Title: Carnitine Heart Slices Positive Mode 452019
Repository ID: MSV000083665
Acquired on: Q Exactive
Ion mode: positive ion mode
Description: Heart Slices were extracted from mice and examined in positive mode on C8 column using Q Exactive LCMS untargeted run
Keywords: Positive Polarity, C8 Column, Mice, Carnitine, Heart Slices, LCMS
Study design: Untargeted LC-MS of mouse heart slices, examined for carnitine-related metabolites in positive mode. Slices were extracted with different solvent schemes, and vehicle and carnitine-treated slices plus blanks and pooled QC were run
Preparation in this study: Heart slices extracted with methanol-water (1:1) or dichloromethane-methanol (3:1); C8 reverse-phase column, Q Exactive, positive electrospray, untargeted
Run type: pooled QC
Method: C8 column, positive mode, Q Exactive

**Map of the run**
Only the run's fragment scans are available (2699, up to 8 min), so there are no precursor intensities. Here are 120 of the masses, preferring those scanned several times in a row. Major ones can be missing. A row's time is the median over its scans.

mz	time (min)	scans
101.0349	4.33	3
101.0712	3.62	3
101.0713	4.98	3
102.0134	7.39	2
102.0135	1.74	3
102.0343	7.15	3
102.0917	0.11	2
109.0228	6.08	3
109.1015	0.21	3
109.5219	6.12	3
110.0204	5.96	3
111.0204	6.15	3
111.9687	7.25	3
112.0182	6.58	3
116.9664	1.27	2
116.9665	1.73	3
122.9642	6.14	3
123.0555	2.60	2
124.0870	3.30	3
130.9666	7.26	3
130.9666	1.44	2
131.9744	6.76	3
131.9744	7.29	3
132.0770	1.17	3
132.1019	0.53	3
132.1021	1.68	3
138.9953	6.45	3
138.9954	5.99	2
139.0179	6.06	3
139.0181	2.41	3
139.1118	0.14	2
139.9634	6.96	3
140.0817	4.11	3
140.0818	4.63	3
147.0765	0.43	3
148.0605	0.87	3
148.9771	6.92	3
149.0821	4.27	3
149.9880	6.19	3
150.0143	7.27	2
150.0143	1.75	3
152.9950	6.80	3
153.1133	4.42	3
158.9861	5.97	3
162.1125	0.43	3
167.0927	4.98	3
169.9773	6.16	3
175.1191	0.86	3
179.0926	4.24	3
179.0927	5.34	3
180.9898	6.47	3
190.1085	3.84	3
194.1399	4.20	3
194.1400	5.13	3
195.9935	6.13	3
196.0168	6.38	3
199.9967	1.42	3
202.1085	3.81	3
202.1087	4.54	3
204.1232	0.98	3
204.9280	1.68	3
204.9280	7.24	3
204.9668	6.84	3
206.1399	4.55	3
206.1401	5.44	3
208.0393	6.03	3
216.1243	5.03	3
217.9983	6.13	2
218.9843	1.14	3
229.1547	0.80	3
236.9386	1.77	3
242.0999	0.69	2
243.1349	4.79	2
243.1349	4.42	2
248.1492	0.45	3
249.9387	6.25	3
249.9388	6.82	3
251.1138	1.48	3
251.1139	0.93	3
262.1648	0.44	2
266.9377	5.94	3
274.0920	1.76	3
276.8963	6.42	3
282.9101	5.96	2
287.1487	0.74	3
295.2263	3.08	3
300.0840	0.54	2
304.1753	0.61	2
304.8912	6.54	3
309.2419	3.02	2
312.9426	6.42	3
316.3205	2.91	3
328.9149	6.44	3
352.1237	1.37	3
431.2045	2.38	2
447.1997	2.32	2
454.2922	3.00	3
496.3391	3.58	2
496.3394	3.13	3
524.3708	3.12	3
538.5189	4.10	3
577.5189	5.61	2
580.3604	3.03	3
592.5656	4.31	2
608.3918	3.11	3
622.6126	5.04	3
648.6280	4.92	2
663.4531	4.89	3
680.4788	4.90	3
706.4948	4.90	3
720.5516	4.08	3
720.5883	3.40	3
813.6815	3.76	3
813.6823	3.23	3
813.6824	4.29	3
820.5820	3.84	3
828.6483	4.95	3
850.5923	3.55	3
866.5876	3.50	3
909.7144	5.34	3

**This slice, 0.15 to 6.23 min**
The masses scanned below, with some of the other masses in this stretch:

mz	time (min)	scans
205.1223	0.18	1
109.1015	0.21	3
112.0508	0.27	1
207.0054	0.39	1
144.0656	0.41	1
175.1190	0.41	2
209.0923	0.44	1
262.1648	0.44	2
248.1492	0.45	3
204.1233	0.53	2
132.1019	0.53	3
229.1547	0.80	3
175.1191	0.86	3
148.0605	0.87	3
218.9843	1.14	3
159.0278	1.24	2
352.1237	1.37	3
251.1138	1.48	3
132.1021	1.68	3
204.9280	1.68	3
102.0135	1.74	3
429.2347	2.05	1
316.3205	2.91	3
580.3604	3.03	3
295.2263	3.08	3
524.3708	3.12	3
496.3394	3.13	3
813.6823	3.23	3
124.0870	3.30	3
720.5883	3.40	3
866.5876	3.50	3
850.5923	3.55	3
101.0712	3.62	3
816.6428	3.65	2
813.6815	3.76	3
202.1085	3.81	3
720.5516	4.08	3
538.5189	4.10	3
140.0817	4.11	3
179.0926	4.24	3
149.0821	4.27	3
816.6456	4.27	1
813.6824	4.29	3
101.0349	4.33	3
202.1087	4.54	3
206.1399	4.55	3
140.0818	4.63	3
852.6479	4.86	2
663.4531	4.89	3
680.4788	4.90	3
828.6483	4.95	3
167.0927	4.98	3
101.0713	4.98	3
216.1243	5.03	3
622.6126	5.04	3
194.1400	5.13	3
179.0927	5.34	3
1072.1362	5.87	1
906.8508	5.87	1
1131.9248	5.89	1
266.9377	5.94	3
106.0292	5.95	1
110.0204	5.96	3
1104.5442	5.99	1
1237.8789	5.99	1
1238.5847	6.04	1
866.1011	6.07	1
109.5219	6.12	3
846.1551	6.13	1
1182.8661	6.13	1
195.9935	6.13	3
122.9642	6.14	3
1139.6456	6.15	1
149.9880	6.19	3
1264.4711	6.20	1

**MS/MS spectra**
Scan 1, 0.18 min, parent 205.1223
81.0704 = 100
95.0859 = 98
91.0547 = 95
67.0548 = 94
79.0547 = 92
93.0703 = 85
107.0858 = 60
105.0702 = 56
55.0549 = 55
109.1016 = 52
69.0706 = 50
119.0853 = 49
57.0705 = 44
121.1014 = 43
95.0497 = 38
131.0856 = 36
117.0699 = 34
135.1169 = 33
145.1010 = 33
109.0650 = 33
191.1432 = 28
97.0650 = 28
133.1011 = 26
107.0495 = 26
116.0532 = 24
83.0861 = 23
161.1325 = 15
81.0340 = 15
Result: Ion formula probably C13H17O2+. Estimated probability 0.73.
Peaks: 161.1325 C12H17+ (CO2 lost); 145.1010 C11H13+ (C2H4O2 lost); 135.1169 C10H15+ (C3H2O2 lost); 133.1011 C10H13+ (C3H4O2 lost); 131.0856 C10H11+ (C3H6O2 lost); 121.1014 C9H13+ (C4H4O2 lost); 119.0853 C9H11+ (C4H6O2 lost); 117.0699 C9H9+ (C4H8O2 lost); 109.1016 C8H13+ (C5H4O2 lost); 109.0650 C7H9O+ (C6H8O lost); 107.0858 C8H11+ (C5H6O2 lost); 107.0495 C7H7O+ (C6H10O lost); 105.0702 C8H9+; 97.0650 C6H9O+; 95.0859 C7H11+; 95.0497 C6H7O+; 93.0703 C7H9+; 91.0547 C7H7+; 83.0861 C6H11+; 81.0704 C6H9+; 81.0340 C5H5O+; 79.0547 C6H7+; 69.0706 C5H9+; 67.0548 C5H7+; 57.0705 C4H9+; 55.0549 C4H7+

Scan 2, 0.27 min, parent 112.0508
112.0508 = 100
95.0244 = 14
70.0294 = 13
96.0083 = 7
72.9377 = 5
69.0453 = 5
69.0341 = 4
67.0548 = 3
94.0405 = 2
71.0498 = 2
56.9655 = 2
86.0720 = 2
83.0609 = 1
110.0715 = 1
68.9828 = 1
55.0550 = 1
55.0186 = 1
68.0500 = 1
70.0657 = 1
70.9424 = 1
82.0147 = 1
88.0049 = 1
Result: C4H6N3O+; most likely C4H5N3O as [M+H]+. No structure assigned. Estimated probability 0.97. Class: Diazines.
Ranked candidates for C4H5N3O [M+H]+: Isocytosine, Nc1nc(=O)cc[nH]1, p=0.34; Cytosine, N=c1ccnc(O)[nH]1, p=0.13; 1,3-dihydro-1,3,5-triazepin-2-one, O=C1NC=CN=CN1, p=0.07; not listed, p=0.46
Peaks: 112.0508 C4H6N3O+ precursor; 95.0244 C4H3N2O+ (NH3 lost); 94.0405 C4H4N3+ (H2O lost); 70.0294 C3H4NO+ (CH2N2 lost); 69.0453 C3H5N2+ (HNCO lost); 55.0186 C3H3O+ (CH3N3 lost)

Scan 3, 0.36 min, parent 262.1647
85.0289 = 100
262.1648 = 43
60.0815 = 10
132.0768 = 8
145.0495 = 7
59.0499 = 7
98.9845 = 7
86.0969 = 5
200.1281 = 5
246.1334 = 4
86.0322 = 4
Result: acylcarnitine; CAR 5:0;O; C12H23NO5; [M+H]+. The places of the oxygens and of any double bond are not determined.
Peaks: 262.1648 C12H24NO5+ precursor; 246.1334 C11H20NO5+ (CH4 lost); 200.1281 C10H18NO3+ (C2H6O2 lost); 145.0495 C6H9O4+; 86.0969 C5H12N+; 85.0289 C4H5O2+; 60.0815 C3H10N+; 59.0499 C3H7O+

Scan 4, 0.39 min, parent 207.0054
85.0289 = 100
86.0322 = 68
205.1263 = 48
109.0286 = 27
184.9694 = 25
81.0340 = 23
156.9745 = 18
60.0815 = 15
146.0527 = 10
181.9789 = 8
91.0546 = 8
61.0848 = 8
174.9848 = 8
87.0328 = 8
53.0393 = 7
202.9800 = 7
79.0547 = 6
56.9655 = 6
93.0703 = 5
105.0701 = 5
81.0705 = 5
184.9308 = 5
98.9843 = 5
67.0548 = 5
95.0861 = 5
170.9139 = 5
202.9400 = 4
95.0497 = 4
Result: Ion formula probably C6H8O6P+. This spectrum alone may not be enough to confirm it. Some main peaks are unassigned, so the spectrum may be mixed.

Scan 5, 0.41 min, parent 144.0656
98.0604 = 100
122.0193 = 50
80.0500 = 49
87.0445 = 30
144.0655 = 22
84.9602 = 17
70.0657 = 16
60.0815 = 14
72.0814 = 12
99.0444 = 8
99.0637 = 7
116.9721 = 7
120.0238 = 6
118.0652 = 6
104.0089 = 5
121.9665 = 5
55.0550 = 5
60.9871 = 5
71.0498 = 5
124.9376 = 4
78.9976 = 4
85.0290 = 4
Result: The ion is C6H10NO3+. Estimated probability 0.97.
Peaks: 144.0655 C6H10NO3+ precursor; 99.0444 C5H7O2+ (CH3NO lost); 98.0604 C5H8NO+ (CH2O2 lost); 87.0445 C4H7O2+ (C2H3NO lost); 85.0290 C4H5O2+ (C2H5NO lost); 80.0500 C5H6N+ (CH2O2 + H2O lost); 72.0814 C4H10N+ (C2O3 lost); 71.0498 C4H7O+ (C2H3NO2 lost); 70.0657 C4H8N+ (C2H2O3 lost); 60.0815 C3H10N+ (C3O3 lost); 55.0550 C4H7+ (C2H3NO3 lost)

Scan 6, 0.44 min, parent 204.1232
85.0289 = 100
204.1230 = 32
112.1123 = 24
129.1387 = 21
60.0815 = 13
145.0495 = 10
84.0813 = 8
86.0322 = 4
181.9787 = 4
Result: [M+H]+ of C9H17NO4. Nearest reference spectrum Acetylcarnitine, CC(=O)OC(CC(=O)[O-])C[N+](C)(C)C; the fit is partial, so an isomer is as likely. (Fatty Acyls).
Peaks: 204.1230 C9H18NO4+ precursor; 145.0495 C6H9O4+ (C3H9N lost); 85.0289 C4H5O2+; 84.0813 C5H10N+; 60.0815 C3H10N+

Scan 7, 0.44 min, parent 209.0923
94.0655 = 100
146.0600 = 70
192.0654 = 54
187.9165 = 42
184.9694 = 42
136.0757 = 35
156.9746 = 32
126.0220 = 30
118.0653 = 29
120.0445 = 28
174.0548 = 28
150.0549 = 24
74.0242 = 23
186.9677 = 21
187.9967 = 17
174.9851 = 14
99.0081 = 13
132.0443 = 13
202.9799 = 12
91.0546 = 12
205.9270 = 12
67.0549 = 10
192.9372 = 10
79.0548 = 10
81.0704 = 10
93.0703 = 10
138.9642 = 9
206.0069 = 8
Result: Tentative: Kynurenine (C10H12N2O3, [M+H]+), Nc1ccccc1C(=O)CC(N)C(=O)O, or a close isomer. Class: Organic oxygen compounds > Organooxygen compounds.
Peaks: 192.0654 C10H10NO3+ (NH3 lost); 174.0548 C10H8NO2+ (H2O + NH3 lost); 150.0549 C8H8NO2+ (C2H5NO lost); 146.0600 C9H8NO+ (CH5NO2 lost); 136.0757 C8H10NO+ (C2H3NO2 lost); 132.0443 C8H6NO+ (C2H7NO2 lost); 120.0445 C7H6NO+ (C3H7NO2 lost); 118.0653 C8H8N+ (C2H5NO3 lost); 99.0081 C4H3O3+; 94.0655 C6H8N+; 91.0546 C7H7+; 74.0242 C2H4NO2+

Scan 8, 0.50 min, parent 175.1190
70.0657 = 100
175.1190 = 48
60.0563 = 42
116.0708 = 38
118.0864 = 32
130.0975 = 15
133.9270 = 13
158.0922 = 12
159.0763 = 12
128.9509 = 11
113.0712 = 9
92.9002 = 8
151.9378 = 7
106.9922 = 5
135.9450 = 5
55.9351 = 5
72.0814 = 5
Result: C6H14N4O2, [M+H]+: Arginine or an isomer (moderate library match). N=C(N)NCCCC(N)C(=O)O. (Organic acids and derivatives > Carboxylic acids and derivatives).
Peaks: 175.1190 C6H15N4O2+ precursor; 158.0922 C6H12N3O2+ (NH3 lost); 130.0975 C5H12N3O+ (CH3NO lost); 116.0708 C5H10NO2+ (CH5N3 lost); 72.0814 C4H10N+; 70.0657 C4H8N+

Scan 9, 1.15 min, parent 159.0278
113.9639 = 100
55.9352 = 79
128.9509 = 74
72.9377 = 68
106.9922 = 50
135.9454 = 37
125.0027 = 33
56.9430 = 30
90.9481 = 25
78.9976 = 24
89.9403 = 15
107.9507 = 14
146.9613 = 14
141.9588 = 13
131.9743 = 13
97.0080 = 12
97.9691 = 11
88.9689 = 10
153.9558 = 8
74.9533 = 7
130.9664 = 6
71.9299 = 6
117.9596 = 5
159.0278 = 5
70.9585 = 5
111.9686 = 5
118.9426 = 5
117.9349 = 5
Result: Likely inorganic or metal-containing ion. Estimated probability 0.80.

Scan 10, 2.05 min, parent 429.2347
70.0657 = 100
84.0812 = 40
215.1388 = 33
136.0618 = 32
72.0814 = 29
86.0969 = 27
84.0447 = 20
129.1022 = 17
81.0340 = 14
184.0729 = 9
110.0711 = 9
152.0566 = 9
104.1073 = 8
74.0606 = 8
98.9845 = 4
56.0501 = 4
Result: C19H33N4O7+; most likely C19H32N4O7 as [M+H]+. No structure assigned. Estimated probability 0.93.
Peaks: 215.1388 C10H19N2O3+; 152.0566 C4H10NO5+; 136.0618 C4H10NO4+; 129.1022 C6H13N2O+; 110.0711 C5H8N3+; 104.1073 C5H14NO+; 86.0969 C5H12N+; 84.0812 C5H10N+; 84.0447 C4H6NO+; 81.0340 C5H5O+; 74.0606 C3H8NO+; 72.0814 C4H10N+; 70.0657 C4H8N+; 56.0501 C3H6N+

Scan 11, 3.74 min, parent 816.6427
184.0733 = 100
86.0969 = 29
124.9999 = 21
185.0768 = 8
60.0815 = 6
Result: [M+H]+ of PC 38:1, C46H90NO8P (rule-based lipid annotation).
Peaks: 184.0733 C5H15NO4P+; 124.9999 C2H6O4P+; 86.0969 C5H12N+; 60.0815 C3H10N+

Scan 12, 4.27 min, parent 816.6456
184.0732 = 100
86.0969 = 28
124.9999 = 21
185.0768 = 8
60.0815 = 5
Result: Fragments are those of a phosphatidylcholine. Mass fits PC 38:1, C46H90NO8P, as [M+H]+.
Peaks: 184.0732 C5H15NO4P+; 124.9999 C2H6O4P+; 86.0969 C5H12N+; 60.0815 C3H10N+

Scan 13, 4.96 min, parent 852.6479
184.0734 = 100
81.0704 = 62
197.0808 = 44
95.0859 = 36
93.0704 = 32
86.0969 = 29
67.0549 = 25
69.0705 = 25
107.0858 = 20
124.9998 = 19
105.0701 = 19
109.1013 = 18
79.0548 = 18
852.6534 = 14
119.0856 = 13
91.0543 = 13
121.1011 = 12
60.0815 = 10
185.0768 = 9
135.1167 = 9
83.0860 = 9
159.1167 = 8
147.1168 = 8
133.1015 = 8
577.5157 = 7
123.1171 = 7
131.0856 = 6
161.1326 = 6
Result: The ion is best explained as C49H91NO8P+.
Peaks: 852.6534 C49H91NO8P+ precursor; 197.0808 C10H13O4+; 184.0734 C5H15NO4P+; 161.1326 C12H17+; 159.1167 C12H15+; 147.1168 C11H15+; 135.1167 C10H15+; 133.1015 C10H13+; 131.0856 C10H11+; 124.9998 C2H6O4P+; 123.1171 C9H15+; 121.1011 C9H13+; 119.0856 C9H11+; 109.1013 C8H13+; 107.0858 C8H11+; 105.0701 C8H9+; 95.0859 C7H11+; 93.0704 C7H9+; 91.0543 C7H7+; 86.0969 C5H12N+; 83.0860 C6H11+; 81.0704 C6H9+; 79.0548 C6H7+; 69.0705 C5H9+; 67.0549 C5H7+; 60.0815 C3H10N+

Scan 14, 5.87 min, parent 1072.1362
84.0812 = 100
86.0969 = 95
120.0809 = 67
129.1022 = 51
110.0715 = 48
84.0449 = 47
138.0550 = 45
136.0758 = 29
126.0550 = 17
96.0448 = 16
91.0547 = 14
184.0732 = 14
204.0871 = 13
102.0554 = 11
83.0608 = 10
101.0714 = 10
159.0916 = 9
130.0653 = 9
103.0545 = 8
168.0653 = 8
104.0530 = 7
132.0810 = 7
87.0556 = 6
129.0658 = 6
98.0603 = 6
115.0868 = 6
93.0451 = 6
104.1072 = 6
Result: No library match. Formula: undetermined. By mass alone: 159.0916 C10H11N2+, 132.0810 C9H10N+, 130.0653 C9H8N+, 129.0658 C5H9N2O2+, 120.0809 C8H10N+, 115.0868 C5H11N2O+, 110.0715 C5H8N3+, 104.1072 C5H14NO+, 103.0545 C8H7+, 102.0554 C4H8NO2+, 101.0714 C4H9N2O+, 98.0603 C5H8NO+, 96.0448 C5H6NO+, 93.0451 C5H5N2+, 91.0547 C7H7+, 87.0556 C3H7N2O+, 86.0969 C5H12N+, 84.0812 C5H10N+, 84.0449 C4H6NO+, 83.0608 C4H7N2+. Often a marker: 120.0809 (phenylalanine immonium), 110.0715 (histidine immonium), 84.0812 (lysine or pipecolate immonium); isomers are possible.

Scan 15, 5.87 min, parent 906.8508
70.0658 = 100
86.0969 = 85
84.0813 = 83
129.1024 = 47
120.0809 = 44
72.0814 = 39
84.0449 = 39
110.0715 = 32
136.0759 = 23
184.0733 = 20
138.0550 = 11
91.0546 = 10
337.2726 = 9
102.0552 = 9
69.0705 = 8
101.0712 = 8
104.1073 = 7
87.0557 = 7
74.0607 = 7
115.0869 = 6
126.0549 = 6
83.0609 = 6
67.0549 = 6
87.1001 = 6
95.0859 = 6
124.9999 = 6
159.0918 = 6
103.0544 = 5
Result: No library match. Formula: undetermined. By mass alone: 159.0918 C10H11N2+, 136.0759 C8H10NO+, 129.1024 C6H13N2O+, 120.0809 C8H10N+, 115.0869 C5H11N2O+, 110.0715 C5H8N3+, 104.1073 C5H14NO+, 103.0544 C8H7+, 102.0552 C4H8NO2+, 101.0712 C4H9N2O+, 95.0859 C7H11+, 91.0546 C7H7+, 87.0557 C3H7N2O+, 86.0969 C5H12N+, 84.0813 C5H10N+, 84.0449 C4H6NO+, 83.0609 C4H7N2+, 74.0607 C3H8NO+, 72.0814 C4H10N+, 70.0658 C4H8N+, 69.0705 C5H9+, 67.0549 C5H7+. Often a marker: 136.0759 (tyrosine immonium), 120.0809 (phenylalanine immonium), 110.0715 (histidine immonium); isomers are possible.

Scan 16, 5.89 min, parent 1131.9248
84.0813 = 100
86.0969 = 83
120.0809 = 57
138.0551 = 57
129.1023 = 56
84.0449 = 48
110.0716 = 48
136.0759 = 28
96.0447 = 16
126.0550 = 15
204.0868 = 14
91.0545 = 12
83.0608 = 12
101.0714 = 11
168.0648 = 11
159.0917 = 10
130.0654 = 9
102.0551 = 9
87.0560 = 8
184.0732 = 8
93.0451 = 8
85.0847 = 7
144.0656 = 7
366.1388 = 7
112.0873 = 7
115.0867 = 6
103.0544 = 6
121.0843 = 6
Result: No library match. Formula: undetermined. By mass alone: 159.0917 C10H11N2+, 144.0656 C6H10NO3+, 136.0759 C8H10NO+, 130.0654 C9H8N+, 120.0809 C8H10N+, 115.0867 C5H11N2O+, 112.0873 C5H10N3+, 110.0716 C5H8N3+, 103.0544 C8H7+, 102.0551 C4H8NO2+, 101.0714 C4H9N2O+, 96.0447 C5H6NO+, 93.0451 C5H5N2+, 91.0545 C7H7+, 87.0560 C3H7N2O+, 86.0969 C5H12N+, 84.0813 C5H10N+, 84.0449 C4H6NO+, 83.0608 C4H7N2+. Often a marker: 136.0759 (tyrosine immonium), 120.0809 (phenylalanine immonium), 110.0716 (histidine immonium); isomers are possible.

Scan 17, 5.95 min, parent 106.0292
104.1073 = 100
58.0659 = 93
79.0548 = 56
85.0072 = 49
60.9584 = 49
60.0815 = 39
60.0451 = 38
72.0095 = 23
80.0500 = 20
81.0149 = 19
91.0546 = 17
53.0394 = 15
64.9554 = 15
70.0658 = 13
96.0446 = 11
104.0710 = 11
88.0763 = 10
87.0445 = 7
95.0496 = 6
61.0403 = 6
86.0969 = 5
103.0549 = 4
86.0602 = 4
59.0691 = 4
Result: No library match. Formula: undetermined.

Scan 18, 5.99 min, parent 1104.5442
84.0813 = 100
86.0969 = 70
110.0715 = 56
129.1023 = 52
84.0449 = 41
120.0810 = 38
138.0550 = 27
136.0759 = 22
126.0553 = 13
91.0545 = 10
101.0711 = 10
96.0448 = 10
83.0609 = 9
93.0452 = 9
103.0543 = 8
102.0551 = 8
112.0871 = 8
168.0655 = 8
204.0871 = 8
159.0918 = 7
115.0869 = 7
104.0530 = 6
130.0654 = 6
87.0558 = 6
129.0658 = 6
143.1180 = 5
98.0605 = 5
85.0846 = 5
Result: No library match. Formula: undetermined. By mass alone: 159.0918 C10H11N2+, 136.0759 C8H10NO+, 130.0654 C9H8N+, 129.0658 C5H9N2O2+, 126.0553 C6H8NO2+, 120.0810 C8H10N+, 115.0869 C5H11N2O+, 112.0871 C5H10N3+, 110.0715 C5H8N3+, 103.0543 C8H7+, 102.0551 C4H8NO2+, 101.0711 C4H9N2O+, 98.0605 C5H8NO+, 96.0448 C5H6NO+, 93.0452 C5H5N2+, 91.0545 C7H7+, 87.0558 C3H7N2O+, 86.0969 C5H12N+, 84.0813 C5H10N+, 84.0449 C4H6NO+, 83.0609 C4H7N2+. Often a marker: 136.0759 (tyrosine immonium), 120.0810 (phenylalanine immonium), 110.0715 (histidine immonium); isomers are possible.

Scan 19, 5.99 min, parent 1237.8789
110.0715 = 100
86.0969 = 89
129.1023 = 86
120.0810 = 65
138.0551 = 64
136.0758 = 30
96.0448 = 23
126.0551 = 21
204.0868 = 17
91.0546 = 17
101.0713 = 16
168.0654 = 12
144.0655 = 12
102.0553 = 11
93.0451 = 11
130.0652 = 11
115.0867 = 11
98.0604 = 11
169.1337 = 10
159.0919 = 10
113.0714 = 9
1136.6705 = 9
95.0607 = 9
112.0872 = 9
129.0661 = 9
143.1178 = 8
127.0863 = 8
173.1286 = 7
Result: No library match. Formula: undetermined. By mass alone: 159.0919 C10H11N2+, 144.0655 C6H10NO3+, 130.0652 C9H8N+, 129.0661 C5H9N2O2+, 120.0810 C8H10N+, 115.0867 C5H11N2O+, 113.0714 C5H9N2O+, 112.0872 C5H10N3+, 110.0715 C5H8N3+, 102.0553 C4H8NO2+, 101.0713 C4H9N2O+, 98.0604 C5H8NO+, 96.0448 C5H6NO+, 95.0607 C5H7N2+, 93.0451 C5H5N2+, 91.0546 C7H7+, 86.0969 C5H12N+. Often a marker: 120.0810 (phenylalanine immonium), 110.0715 (histidine immonium), 91.0546 (benzyl or tropylium); isomers are possible.

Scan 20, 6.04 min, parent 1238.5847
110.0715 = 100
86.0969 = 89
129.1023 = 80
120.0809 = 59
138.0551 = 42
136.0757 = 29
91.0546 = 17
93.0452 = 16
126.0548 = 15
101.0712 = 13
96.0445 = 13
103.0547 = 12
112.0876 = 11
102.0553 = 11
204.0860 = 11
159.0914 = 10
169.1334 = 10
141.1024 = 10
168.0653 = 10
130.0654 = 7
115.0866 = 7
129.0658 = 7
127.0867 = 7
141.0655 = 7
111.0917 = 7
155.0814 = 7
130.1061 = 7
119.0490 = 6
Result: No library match. Formula: undetermined. By mass alone: 159.0914 C10H11N2+, 130.0654 C9H8N+, 129.0658 C5H9N2O2+, 120.0809 C8H10N+, 115.0866 C5H11N2O+, 111.0917 C6H11N2+, 110.0715 C5H8N3+, 103.0547 C8H7+, 102.0553 C4H8NO2+, 101.0712 C4H9N2O+, 96.0445 C5H6NO+, 93.0452 C5H5N2+, 91.0546 C7H7+, 86.0969 C5H12N+. Often a marker: 120.0809 (phenylalanine immonium), 110.0715 (histidine immonium), 91.0546 (benzyl or tropylium); isomers are possible.

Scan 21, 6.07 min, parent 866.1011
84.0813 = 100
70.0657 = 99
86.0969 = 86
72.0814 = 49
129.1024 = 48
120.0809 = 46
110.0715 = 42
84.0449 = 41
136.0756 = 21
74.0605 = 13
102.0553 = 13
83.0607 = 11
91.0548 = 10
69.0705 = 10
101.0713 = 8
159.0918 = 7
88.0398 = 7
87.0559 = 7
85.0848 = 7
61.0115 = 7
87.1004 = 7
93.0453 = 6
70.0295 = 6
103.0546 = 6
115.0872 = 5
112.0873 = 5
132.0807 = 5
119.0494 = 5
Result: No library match. Formula: undetermined. By mass alone: 159.0918 C10H11N2+, 132.0807 C9H10N+, 129.1024 C6H13N2O+, 120.0809 C8H10N+, 115.0872 C5H11N2O+, 112.0873 C5H10N3+, 110.0715 C5H8N3+, 103.0546 C8H7+, 102.0553 C4H8NO2+, 101.0713 C4H9N2O+, 93.0453 C5H5N2+, 91.0548 C7H7+, 88.0398 C3H6NO2+, 87.0559 C3H7N2O+, 86.0969 C5H12N+, 84.0813 C5H10N+, 84.0449 C4H6NO+, 83.0607 C4H7N2+, 74.0605 C3H8NO+, 72.0814 C4H10N+, 70.0657 C4H8N+, 70.0295 C3H4NO+, 69.0705 C5H9+. Often a marker: 120.0809 (phenylalanine immonium), 110.0715 (histidine immonium), 86.0969 (leucine or isoleucine immonium); isomers are possible.

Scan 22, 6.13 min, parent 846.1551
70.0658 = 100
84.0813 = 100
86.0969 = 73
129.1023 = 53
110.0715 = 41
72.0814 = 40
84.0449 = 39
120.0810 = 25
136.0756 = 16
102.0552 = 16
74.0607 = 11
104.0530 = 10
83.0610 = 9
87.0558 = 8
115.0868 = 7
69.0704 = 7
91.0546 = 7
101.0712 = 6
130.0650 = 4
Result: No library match. Formula: undetermined. By mass alone: 120.0810 C8H10N+, 115.0868 C5H11N2O+, 110.0715 C5H8N3+, 102.0552 C4H8NO2+, 101.0712 C4H9N2O+, 91.0546 C7H7+, 87.0558 C3H7N2O+, 86.0969 C5H12N+, 84.0813 C5H10N+, 84.0449 C4H6NO+, 83.0610 C4H7N2+, 74.0607 C3H8NO+, 72.0814 C4H10N+, 70.0658 C4H8N+, 69.0704 C5H9+. Often a marker: 120.0810 (phenylalanine immonium), 110.0715 (histidine immonium), 86.0969 (leucine or isoleucine immonium); isomers are possible.

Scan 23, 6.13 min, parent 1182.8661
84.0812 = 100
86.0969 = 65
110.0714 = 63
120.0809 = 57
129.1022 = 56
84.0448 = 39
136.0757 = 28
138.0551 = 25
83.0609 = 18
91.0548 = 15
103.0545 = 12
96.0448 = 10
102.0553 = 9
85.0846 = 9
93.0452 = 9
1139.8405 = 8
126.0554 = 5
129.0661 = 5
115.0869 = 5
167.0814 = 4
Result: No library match. Formula: undetermined. By mass alone: 138.0551 C7H8NO2+, 120.0809 C8H10N+, 110.0714 C5H8N3+, 103.0545 C8H7+, 102.0553 C4H8NO2+, 96.0448 C5H6NO+, 93.0452 C5H5N2+, 91.0548 C7H7+, 86.0969 C5H12N+, 84.0812 C5H10N+, 84.0448 C4H6NO+, 83.0609 C4H7N2+. Often a marker: 120.0809 (phenylalanine immonium), 110.0714 (histidine immonium), 86.0969 (leucine or isoleucine immonium); isomers are possible.

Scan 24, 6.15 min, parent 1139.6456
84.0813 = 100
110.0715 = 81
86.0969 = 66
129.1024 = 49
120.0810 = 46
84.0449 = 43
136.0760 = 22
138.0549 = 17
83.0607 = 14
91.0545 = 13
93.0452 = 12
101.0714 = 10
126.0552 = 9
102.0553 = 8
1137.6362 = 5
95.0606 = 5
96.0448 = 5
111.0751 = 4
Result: Ion formula probably C55H87N12O14+. Estimated probability 0.58.
Peaks: 138.0549 C7H8NO2+; 136.0760 C8H10NO+; 129.1024 C6H13N2O+; 126.0552 C6H8NO2+; 120.0810 C8H10N+; 110.0715 C5H8N3+; 102.0553 C4H8NO2+; 101.0714 C4H9N2O+; 96.0448 C5H6NO+; 95.0606 C5H7N2+; 93.0452 C5H5N2+; 91.0545 C7H7+; 86.0969 C5H12N+; 84.0813 C5H10N+; 84.0449 C4H6NO+; 83.0607 C4H7N2+

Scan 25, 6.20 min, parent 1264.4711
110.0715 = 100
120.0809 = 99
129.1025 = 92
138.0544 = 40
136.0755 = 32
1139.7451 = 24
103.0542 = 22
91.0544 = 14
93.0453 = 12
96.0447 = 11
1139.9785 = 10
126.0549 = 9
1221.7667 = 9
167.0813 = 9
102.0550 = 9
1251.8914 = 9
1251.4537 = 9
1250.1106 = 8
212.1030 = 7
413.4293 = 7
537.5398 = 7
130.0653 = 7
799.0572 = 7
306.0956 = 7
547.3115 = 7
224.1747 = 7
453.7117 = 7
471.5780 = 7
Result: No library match. Formula: undetermined. By mass alone: 130.0653 C9H8N+, 129.1025 C6H13N2O+, 120.0809 C8H10N+, 110.0715 C5H8N3+, 103.0542 C8H7+, 102.0550 C4H8NO2+, 96.0447 C5H6NO+, 93.0453 C5H5N2+, 91.0544 C7H7+. Often a marker: 120.0809 (phenylalanine immonium), 110.0715 (histidine immonium); isomers are possible.

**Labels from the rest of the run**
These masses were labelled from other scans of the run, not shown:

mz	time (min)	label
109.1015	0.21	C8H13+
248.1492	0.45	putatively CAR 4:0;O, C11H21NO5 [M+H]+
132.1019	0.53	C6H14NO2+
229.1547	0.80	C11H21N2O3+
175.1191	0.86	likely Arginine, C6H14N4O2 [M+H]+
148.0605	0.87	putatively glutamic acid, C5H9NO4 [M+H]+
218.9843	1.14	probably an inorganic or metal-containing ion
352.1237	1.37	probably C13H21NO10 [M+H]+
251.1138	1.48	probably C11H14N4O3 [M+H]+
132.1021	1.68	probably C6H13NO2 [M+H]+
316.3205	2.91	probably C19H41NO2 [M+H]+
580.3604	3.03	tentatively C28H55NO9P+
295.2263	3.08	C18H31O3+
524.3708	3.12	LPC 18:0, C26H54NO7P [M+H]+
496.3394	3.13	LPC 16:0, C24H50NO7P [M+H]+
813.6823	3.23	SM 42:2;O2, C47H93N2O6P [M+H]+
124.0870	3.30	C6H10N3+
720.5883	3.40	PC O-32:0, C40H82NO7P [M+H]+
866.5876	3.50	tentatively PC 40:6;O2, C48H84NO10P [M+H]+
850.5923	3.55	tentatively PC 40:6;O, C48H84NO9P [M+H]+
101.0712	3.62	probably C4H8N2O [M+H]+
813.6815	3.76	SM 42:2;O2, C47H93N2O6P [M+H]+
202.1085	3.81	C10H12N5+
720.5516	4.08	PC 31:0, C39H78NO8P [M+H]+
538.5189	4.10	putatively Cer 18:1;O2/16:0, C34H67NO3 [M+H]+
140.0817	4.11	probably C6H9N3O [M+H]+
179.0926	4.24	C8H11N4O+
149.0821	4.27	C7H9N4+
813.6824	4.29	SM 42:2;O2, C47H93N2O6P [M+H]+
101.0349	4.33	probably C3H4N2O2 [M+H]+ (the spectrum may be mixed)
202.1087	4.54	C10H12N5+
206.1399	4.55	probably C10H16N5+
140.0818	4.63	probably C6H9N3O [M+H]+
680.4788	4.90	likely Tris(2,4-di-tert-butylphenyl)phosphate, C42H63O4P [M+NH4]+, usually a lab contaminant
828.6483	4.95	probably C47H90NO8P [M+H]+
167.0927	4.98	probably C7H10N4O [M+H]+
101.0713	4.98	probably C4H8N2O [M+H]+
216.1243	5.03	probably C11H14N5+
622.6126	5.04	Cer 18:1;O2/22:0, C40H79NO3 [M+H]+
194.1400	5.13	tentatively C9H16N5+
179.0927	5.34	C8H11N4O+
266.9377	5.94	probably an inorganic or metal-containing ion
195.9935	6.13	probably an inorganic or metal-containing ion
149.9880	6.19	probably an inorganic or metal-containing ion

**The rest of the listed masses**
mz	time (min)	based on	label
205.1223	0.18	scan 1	tentatively C13H17O2+
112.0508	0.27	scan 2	probably C4H5N3O [M+H]+
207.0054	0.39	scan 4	tentatively C6H8O6P+ (the spectrum may be mixed)
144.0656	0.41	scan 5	C6H10NO3+
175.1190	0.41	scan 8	tentatively Arginine or an isomer, C6H14N4O2 [M+H]+
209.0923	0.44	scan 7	tentatively Kynurenine or an isomer, C10H12N2O3 [M+H]+
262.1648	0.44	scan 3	CAR 5:0;O, C12H23NO5 [M+H]+
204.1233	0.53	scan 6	tentatively Acetylcarnitine or an isomer, C9H17NO4 [M+H]+
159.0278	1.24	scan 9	probably an inorganic or metal-containing ion
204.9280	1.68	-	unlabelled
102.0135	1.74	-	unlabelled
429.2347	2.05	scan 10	probably C19H32N4O7 [M+H]+
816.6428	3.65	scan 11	PC 38:1, C46H90NO8P [M+H]+
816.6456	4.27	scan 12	PC 38:1, C46H90NO8P [M+H]+
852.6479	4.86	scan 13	C49H91NO8P+
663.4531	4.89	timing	probably [M+H]+ of the molecule that gives 680.4788 (likely Tris(2,4-di-tert-butylphenyl)phosphate), usually a lab contaminant
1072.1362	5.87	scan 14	unlabelled
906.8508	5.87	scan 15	unlabelled
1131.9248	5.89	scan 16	unlabelled
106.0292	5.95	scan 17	unlabelled
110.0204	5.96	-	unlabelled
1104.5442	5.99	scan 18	unlabelled
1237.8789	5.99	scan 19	unlabelled
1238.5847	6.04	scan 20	unlabelled
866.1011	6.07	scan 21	unlabelled
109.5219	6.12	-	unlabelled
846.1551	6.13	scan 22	unlabelled
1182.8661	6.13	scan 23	unlabelled
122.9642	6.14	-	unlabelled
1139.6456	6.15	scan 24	tentatively C55H87N12O14+
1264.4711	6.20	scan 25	unlabelled

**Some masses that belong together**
- At 4.90 min, 2 masses probably come from one molecule, likely Tris(2,4-di-tert-butylphenyl)phosphate (C42H63O4P), usually a lab contaminant: 680.4788 [M+NH4]+ and 663.4531 [M+H]+.